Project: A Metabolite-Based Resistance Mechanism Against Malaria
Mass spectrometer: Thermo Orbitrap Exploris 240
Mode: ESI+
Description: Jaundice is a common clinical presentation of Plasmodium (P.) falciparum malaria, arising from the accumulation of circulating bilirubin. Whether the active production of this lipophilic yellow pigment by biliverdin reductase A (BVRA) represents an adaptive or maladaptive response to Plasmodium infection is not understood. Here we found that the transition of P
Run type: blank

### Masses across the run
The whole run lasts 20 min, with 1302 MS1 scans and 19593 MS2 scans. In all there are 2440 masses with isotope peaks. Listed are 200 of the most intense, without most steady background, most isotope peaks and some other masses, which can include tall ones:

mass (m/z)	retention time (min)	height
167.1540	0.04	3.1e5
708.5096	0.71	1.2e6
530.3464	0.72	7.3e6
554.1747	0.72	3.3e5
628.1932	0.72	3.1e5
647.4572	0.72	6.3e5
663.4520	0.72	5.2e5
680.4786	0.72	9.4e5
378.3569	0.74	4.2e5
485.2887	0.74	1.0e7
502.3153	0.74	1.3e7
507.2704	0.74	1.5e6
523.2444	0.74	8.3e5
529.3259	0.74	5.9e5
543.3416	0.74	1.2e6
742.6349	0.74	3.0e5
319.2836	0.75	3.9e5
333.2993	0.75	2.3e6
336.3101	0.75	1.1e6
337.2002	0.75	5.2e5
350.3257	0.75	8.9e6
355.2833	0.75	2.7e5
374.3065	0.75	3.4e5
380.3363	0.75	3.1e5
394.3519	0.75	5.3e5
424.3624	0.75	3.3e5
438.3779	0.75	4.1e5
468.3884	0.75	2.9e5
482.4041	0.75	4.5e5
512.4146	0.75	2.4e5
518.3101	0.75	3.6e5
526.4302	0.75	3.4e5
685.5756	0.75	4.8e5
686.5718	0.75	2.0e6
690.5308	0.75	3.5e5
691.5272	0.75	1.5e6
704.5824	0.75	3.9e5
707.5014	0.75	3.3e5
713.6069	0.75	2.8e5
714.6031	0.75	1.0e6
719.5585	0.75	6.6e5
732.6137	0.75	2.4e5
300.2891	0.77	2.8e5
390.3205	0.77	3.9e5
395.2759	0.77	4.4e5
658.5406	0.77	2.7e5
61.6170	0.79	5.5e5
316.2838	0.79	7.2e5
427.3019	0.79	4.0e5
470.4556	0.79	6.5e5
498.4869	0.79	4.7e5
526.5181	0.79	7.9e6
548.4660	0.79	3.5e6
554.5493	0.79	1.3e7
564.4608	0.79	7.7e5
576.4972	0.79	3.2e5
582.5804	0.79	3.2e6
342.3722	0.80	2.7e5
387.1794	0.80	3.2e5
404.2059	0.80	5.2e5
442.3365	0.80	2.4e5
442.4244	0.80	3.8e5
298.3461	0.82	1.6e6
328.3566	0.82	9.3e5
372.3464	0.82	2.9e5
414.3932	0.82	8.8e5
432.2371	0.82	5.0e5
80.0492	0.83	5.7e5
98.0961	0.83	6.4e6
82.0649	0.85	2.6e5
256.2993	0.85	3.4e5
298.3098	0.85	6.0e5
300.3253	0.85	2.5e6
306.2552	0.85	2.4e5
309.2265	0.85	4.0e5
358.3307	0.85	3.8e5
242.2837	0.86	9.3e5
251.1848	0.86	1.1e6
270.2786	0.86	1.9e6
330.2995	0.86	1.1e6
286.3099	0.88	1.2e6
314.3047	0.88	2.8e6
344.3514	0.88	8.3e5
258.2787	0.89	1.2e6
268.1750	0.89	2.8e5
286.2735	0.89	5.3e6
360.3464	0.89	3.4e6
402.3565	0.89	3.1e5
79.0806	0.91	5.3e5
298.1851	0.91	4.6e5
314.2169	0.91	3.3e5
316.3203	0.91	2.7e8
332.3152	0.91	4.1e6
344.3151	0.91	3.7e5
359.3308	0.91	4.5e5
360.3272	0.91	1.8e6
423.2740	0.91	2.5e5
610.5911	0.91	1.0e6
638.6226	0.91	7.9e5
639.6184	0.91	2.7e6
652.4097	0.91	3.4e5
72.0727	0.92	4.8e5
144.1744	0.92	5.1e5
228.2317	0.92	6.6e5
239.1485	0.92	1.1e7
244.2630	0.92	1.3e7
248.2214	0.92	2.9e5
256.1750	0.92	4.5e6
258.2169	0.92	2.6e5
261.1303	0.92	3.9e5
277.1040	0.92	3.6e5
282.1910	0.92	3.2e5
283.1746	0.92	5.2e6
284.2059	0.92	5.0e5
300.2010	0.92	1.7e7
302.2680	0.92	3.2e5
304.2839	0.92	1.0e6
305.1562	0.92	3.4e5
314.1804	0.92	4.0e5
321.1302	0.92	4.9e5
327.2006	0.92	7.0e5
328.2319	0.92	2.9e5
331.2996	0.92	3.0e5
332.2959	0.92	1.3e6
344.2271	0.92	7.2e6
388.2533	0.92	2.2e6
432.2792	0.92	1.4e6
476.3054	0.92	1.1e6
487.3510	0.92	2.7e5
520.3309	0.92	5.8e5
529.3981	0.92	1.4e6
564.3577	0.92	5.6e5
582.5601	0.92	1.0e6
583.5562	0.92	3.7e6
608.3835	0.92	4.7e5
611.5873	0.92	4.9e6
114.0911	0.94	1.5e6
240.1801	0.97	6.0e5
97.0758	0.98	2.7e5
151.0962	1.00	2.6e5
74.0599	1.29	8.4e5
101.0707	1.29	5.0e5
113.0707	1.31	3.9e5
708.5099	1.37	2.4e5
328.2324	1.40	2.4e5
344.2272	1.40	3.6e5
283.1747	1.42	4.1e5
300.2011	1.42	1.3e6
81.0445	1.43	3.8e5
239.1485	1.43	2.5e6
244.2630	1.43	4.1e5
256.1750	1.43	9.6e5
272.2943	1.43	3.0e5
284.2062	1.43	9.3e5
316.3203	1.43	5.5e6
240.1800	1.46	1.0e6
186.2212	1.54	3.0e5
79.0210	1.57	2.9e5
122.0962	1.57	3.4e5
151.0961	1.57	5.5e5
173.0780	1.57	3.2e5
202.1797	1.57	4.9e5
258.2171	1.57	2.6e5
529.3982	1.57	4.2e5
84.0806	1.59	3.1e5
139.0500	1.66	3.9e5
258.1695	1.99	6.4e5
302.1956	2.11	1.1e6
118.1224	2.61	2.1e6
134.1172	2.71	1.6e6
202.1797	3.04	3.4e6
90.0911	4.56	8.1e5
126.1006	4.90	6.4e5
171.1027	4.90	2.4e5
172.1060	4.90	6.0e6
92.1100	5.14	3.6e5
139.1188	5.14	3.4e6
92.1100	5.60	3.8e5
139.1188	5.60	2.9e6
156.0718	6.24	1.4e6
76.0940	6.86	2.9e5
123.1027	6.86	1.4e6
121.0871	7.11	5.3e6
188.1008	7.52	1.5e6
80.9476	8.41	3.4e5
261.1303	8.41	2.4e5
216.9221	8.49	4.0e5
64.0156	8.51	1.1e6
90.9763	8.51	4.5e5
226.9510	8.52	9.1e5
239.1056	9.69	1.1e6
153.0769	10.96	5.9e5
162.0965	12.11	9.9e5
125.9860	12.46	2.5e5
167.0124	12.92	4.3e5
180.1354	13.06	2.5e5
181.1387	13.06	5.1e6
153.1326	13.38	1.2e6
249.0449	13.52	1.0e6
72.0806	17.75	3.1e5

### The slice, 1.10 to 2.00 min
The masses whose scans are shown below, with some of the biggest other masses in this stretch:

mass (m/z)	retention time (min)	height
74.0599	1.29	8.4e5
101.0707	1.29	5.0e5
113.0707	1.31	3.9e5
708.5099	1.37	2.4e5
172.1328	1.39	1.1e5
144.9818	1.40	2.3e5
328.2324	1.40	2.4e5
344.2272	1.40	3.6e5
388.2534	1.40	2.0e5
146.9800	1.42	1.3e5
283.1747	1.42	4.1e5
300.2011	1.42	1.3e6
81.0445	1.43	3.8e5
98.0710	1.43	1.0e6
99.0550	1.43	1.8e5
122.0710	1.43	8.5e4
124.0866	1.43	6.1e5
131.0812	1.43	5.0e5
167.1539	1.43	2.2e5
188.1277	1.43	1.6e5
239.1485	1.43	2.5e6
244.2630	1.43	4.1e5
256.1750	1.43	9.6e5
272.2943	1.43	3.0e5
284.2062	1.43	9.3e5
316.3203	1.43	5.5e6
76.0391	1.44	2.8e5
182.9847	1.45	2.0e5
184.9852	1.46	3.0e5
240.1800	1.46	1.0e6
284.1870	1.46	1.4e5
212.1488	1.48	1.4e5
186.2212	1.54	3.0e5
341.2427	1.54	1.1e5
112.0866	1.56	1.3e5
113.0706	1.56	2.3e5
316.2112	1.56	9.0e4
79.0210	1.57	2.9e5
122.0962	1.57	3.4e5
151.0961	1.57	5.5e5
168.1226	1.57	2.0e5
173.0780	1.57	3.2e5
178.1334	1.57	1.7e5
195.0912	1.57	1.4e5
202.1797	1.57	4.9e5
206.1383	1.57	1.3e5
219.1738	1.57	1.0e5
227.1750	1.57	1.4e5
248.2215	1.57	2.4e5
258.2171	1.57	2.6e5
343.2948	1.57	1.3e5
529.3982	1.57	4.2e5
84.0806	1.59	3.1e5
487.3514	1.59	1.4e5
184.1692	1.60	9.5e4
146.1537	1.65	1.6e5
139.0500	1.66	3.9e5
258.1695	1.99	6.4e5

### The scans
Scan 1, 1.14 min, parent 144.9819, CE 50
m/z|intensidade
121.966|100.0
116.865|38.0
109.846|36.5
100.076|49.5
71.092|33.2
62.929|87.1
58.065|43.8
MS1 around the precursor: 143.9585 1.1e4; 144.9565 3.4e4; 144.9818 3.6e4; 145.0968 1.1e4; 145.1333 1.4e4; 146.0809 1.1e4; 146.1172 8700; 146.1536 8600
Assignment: Reads as inorganic or metal-containing ion. The spectrum may be mixed.

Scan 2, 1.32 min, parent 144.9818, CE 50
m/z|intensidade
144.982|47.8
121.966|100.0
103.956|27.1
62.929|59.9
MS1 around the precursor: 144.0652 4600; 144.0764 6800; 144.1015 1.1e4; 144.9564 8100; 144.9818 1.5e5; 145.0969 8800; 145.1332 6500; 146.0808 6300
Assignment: Reads as inorganic or metal-containing ion.

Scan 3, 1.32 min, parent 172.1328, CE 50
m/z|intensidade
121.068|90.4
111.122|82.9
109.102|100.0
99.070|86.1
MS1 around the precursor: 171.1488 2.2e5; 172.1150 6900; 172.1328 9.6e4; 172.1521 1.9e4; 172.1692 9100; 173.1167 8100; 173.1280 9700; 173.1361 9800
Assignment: Composition C9H18NO2+; not identified further. Some main peaks are unassigned, so the spectrum may be mixed.

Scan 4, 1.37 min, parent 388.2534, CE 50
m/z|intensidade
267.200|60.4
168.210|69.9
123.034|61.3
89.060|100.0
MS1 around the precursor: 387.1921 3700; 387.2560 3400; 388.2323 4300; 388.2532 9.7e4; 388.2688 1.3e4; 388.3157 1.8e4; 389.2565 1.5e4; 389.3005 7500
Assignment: Tentatively Octaethylene glycol, OCCOCCOCCOCCOCCOCCOCCOCCO (C16H34O9, [M+NH4]+).

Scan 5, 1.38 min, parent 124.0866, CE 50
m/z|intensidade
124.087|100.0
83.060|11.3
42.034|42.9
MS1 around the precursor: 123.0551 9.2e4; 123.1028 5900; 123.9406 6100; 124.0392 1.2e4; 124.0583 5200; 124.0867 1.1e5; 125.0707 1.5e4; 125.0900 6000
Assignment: C6H10N3+; most likely C6H9N3 as [M+H]+. No structure assigned.
Assigned peaks:
  124.087: C6H10N3+ (precursor)
  83.060: C4H7N2+ (loss of C2H3N)
  42.034: C2H4N+ (loss of C4H6N2)
Chance of each structure for C6H9N3 [M+H]+:
  2,4,6-trimethyl-1,3,5-triazine, Cc1nc(C)nc(C)n1: 16%
  none of these: 84%

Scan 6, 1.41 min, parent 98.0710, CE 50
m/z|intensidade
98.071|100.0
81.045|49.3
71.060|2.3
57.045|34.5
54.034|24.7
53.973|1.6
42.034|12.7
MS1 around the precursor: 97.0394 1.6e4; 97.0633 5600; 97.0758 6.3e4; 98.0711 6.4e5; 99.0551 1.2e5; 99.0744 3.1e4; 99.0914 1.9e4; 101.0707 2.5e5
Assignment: Composition C4H8N3+; not identified further.
Assigned peaks:
  98.071: C4H8N3+ (precursor)
  81.045: C4H5N2+ (loss of NH3)
  71.060: C3H7N2+ (loss of HCN)
  57.045: C2H5N2+ (loss of C2H3N)
  54.034: C3H4N+ (loss of CH4N2)
  42.034: C2H4N+ (loss of C2H4N2)

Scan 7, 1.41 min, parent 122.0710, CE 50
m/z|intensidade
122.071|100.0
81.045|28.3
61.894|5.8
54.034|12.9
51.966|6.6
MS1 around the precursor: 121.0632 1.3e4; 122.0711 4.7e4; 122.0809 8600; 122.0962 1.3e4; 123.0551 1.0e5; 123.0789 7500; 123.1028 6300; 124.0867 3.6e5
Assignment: Composition C6H8N3+; not identified further.
Assigned peaks:
  122.071: C6H8N3+ (precursor)
  81.045: C4H5N2+ (loss of C2H3N)
  54.034: C3H4N+ (loss of C3H4N2)

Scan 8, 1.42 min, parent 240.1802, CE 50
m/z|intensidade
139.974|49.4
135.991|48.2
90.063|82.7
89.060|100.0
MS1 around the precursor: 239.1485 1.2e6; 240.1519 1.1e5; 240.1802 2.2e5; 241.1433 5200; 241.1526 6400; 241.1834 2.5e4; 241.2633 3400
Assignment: Ion formula probably C10H26NO5+. This scan alone may not settle the call. Some main peaks are unassigned, so the spectrum may be mixed.

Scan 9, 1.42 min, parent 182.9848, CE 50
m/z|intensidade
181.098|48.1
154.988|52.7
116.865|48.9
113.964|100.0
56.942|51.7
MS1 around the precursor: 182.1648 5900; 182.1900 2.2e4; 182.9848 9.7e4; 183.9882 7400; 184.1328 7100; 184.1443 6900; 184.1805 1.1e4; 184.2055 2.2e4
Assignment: Reads as inorganic or metal-containing ion.

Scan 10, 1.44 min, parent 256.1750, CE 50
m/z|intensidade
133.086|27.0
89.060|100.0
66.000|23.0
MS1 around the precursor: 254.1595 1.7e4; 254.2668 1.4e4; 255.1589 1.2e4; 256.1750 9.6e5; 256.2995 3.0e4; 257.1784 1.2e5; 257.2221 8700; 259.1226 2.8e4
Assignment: Ion formula probably C10H26NO6+.
Assigned peaks:
  133.086: C6H13O3+
  89.060: C4H9O2+
Chance of each structure for C10H22O6 [M+NH4]+:
  pentaethylene glycol, OCCOCCOCCOCCOCCO: 10%
  none of these: 90%

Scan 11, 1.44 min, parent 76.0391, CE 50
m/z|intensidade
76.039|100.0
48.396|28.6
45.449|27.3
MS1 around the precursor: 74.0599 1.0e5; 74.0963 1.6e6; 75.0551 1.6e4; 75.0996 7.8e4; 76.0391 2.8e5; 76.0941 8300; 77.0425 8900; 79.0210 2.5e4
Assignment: Ion formula probably C2H6NO2+. This scan alone may not settle the call.

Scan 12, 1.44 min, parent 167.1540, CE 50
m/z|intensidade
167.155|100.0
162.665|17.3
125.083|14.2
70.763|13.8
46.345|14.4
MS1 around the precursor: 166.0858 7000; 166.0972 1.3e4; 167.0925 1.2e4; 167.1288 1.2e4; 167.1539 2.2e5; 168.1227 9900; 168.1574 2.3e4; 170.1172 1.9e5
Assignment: Ion formula probably C10H19N2+. This scan alone may not settle the call.

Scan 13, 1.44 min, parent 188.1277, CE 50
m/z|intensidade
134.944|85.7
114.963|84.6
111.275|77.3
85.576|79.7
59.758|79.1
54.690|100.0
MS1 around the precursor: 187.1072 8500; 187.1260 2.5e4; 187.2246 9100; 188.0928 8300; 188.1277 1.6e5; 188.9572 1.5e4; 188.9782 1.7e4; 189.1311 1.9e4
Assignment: Ion formula probably C9H18NO3+. Another ion of the same compound would help confirm this. Some main peaks are unassigned, so the spectrum may be mixed.

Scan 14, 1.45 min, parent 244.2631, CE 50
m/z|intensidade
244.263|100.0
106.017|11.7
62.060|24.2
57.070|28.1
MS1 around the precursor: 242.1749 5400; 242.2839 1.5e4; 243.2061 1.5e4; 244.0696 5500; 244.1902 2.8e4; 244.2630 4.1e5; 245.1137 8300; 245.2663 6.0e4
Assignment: Composition C15H34NO+; not identified further.
Assigned peaks:
  244.263: C15H34NO+ (precursor)
  62.060: C2H8NO+
  57.070: C4H9+
Chance of each structure for C15H33NO [M+H]+:
  laurixamine, CCCCCCCCCCCCOCCCN: 25%
  2-(11-methyldodecoxy)ethanamine, CC(C)CCCCCCCCCCOCCN: 3%
  none of these: 72%

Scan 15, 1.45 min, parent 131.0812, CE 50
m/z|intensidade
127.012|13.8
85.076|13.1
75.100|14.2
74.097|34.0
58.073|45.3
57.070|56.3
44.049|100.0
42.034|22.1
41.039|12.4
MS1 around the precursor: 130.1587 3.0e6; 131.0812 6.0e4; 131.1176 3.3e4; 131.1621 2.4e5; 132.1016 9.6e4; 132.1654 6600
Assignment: C5H11N2O2+; most likely C5H10N2O2 as [M+H]+. No structure assigned. The spectrum may be mixed.
Assigned peaks:
  85.076: C4H9N2+ (loss of CH2O2)
  57.070: C4H9+ (loss of CH2N2O2)
  44.049: C2H6N+ (loss of C3H5NO2)
  42.034: C2H4N+ (loss of C3H7NO2)
  41.039: C3H5+ (loss of C2H6N2O2)

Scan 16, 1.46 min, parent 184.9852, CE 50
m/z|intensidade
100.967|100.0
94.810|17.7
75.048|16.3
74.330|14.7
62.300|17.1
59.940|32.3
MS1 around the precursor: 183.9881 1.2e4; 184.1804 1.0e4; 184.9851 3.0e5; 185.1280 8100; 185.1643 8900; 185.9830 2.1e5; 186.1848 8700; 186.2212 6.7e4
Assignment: Reads as inorganic or metal-containing ion. This scan alone may not settle the call.

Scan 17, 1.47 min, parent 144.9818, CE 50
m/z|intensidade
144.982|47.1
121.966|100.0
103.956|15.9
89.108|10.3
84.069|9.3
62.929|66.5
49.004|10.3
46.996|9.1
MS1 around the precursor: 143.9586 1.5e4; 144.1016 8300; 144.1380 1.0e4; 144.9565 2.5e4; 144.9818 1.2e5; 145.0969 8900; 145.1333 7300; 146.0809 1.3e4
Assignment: Reads as inorganic or metal-containing ion. This scan alone may not settle the call.

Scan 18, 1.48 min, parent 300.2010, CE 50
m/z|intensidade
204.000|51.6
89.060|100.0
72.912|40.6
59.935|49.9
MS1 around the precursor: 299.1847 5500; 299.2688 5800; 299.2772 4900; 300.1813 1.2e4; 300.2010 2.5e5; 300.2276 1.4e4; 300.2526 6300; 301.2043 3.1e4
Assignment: Composition C12H30NO7+; not identified further. Another ion of the same compound would help confirm this. Some main peaks are unassigned, so the spectrum may be mixed.

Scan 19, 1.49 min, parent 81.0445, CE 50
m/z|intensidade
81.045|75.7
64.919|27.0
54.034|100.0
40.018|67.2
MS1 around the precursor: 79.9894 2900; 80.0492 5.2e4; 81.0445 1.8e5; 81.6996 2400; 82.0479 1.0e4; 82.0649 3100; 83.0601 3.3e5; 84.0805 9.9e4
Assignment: Composition C4H5N2+; not identified further.
Assigned peaks:
  81.045: C4H5N2+ (precursor)
  54.034: C3H4N+ (loss of HCN)
  40.018: C2H2N+ (loss of C2H3N)

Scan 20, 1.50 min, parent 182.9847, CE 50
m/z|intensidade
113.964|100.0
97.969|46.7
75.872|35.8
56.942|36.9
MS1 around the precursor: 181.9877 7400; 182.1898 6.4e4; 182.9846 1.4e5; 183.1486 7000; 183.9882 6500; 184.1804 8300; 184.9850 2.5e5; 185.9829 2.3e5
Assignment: Reads as inorganic or metal-containing ion.

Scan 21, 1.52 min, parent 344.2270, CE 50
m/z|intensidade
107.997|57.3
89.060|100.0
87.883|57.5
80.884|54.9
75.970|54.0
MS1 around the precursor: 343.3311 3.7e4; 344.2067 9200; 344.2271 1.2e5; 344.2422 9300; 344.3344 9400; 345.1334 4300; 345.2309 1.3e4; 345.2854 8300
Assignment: Tentatively heptaethylene glycol, OCCOCCOCCOCCOCCOCCOCCO or a related isomer (C14H30O8, [M+NH4]+). Some main peaks are unassigned, so the spectrum may be mixed.

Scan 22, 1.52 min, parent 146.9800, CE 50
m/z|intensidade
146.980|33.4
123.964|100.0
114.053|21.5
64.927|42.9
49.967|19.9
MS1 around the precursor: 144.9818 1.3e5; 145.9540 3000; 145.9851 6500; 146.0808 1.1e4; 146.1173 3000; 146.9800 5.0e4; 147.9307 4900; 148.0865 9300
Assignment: Reads as inorganic or metal-containing ion.

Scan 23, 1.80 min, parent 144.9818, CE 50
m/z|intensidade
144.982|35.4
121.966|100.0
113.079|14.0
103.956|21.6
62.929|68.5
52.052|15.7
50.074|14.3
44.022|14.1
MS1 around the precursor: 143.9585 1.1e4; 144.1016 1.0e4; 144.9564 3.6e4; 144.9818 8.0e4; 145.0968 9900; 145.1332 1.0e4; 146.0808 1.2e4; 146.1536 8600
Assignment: Reads as inorganic or metal-containing ion. This scan alone may not settle the call.

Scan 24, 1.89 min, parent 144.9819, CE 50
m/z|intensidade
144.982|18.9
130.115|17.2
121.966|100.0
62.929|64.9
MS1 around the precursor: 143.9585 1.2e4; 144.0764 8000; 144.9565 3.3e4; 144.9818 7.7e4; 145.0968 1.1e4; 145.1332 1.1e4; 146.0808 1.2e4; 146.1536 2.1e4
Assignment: Reads as inorganic or metal-containing ion. This scan alone may not settle the call.

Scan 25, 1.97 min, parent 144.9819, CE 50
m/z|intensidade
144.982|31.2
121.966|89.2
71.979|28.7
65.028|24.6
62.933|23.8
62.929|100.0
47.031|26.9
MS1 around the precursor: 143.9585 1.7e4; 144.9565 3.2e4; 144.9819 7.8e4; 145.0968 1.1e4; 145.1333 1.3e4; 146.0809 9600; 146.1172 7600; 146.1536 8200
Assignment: Reads as inorganic or metal-containing ion.

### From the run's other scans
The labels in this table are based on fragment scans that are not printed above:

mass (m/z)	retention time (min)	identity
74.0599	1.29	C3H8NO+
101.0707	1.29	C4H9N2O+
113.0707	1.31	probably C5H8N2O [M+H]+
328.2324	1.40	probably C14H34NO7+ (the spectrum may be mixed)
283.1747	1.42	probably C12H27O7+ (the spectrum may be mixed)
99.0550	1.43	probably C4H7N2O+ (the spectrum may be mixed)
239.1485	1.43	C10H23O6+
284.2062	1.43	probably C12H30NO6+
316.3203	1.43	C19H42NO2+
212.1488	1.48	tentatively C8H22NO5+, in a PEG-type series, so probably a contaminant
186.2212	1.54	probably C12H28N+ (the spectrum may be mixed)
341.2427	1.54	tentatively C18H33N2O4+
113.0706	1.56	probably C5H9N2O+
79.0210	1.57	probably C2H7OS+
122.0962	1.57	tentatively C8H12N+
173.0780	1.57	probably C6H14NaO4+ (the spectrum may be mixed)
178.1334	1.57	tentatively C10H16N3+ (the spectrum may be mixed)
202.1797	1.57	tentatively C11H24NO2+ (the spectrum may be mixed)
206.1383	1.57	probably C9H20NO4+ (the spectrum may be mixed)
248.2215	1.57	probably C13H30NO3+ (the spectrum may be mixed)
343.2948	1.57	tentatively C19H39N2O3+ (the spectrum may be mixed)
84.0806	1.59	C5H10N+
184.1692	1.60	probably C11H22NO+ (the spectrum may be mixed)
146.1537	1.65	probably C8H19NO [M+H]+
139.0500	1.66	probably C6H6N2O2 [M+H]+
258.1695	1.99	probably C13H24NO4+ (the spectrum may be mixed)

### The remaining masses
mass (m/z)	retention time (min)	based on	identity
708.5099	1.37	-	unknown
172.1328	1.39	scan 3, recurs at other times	probably C9H18NO2+ (the spectrum may be mixed) (perhaps background, or a peak's tail)
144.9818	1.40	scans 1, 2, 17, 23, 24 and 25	probably an inorganic or metal-containing ion
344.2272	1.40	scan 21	tentatively heptaethylene glycol or an isomer, C14H30O8 [M+NH4]+ (the spectrum may be mixed), usually a lab contaminant
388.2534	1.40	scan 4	tentatively Octaethylene glycol, C16H34O9 [M+NH4]+, usually a lab contaminant
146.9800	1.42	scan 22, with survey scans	probably an isotope peak of 144.9818
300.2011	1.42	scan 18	probably C12H30NO7+ (the spectrum may be mixed), in a PEG-type series, so probably a contaminant
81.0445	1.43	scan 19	C4H5N2+
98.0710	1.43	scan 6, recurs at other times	C4H8N3+ (perhaps background, or a peak's tail)
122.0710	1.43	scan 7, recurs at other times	C6H8N3+ (perhaps background, or a peak's tail)
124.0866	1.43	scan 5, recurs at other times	probably C6H9N3 [M+H]+ (perhaps background, or a peak's tail)
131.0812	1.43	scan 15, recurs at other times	probably C5H10N2O2 [M+H]+ (the spectrum may be mixed) (perhaps background, or a peak's tail)
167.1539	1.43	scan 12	tentatively C10H19N2+
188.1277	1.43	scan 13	tentatively C9H18NO3+ (the spectrum may be mixed)
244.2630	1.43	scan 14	C15H34NO+
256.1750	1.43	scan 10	tentatively C10H26NO6+, in a PEG-type series, so probably a contaminant
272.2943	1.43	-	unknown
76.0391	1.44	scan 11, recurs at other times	tentatively C2H6NO2+ (perhaps background, or a peak's tail)
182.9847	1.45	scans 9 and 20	probably an inorganic or metal-containing ion
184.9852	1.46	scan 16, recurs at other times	probably an inorganic or metal-containing ion (perhaps background, or a peak's tail)
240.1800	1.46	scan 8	tentatively C10H26NO5+ (the spectrum may be mixed)
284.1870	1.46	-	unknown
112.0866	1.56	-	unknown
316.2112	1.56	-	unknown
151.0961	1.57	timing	probably [M+H]+ of the molecule that gives 173.0780 (C6H14O4)
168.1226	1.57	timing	probably [M+NH4]+ of the molecule that gives 173.0780 (C6H14O4)
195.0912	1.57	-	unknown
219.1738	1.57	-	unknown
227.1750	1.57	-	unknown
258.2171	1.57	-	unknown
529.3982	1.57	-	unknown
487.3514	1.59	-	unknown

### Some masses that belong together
- At 1.57 min, 3 masses probably come from one molecule, C6H14O4: 173.0780 [M+Na]+, 151.0961 [M+H]+ and 168.1226 [M+NH4]+.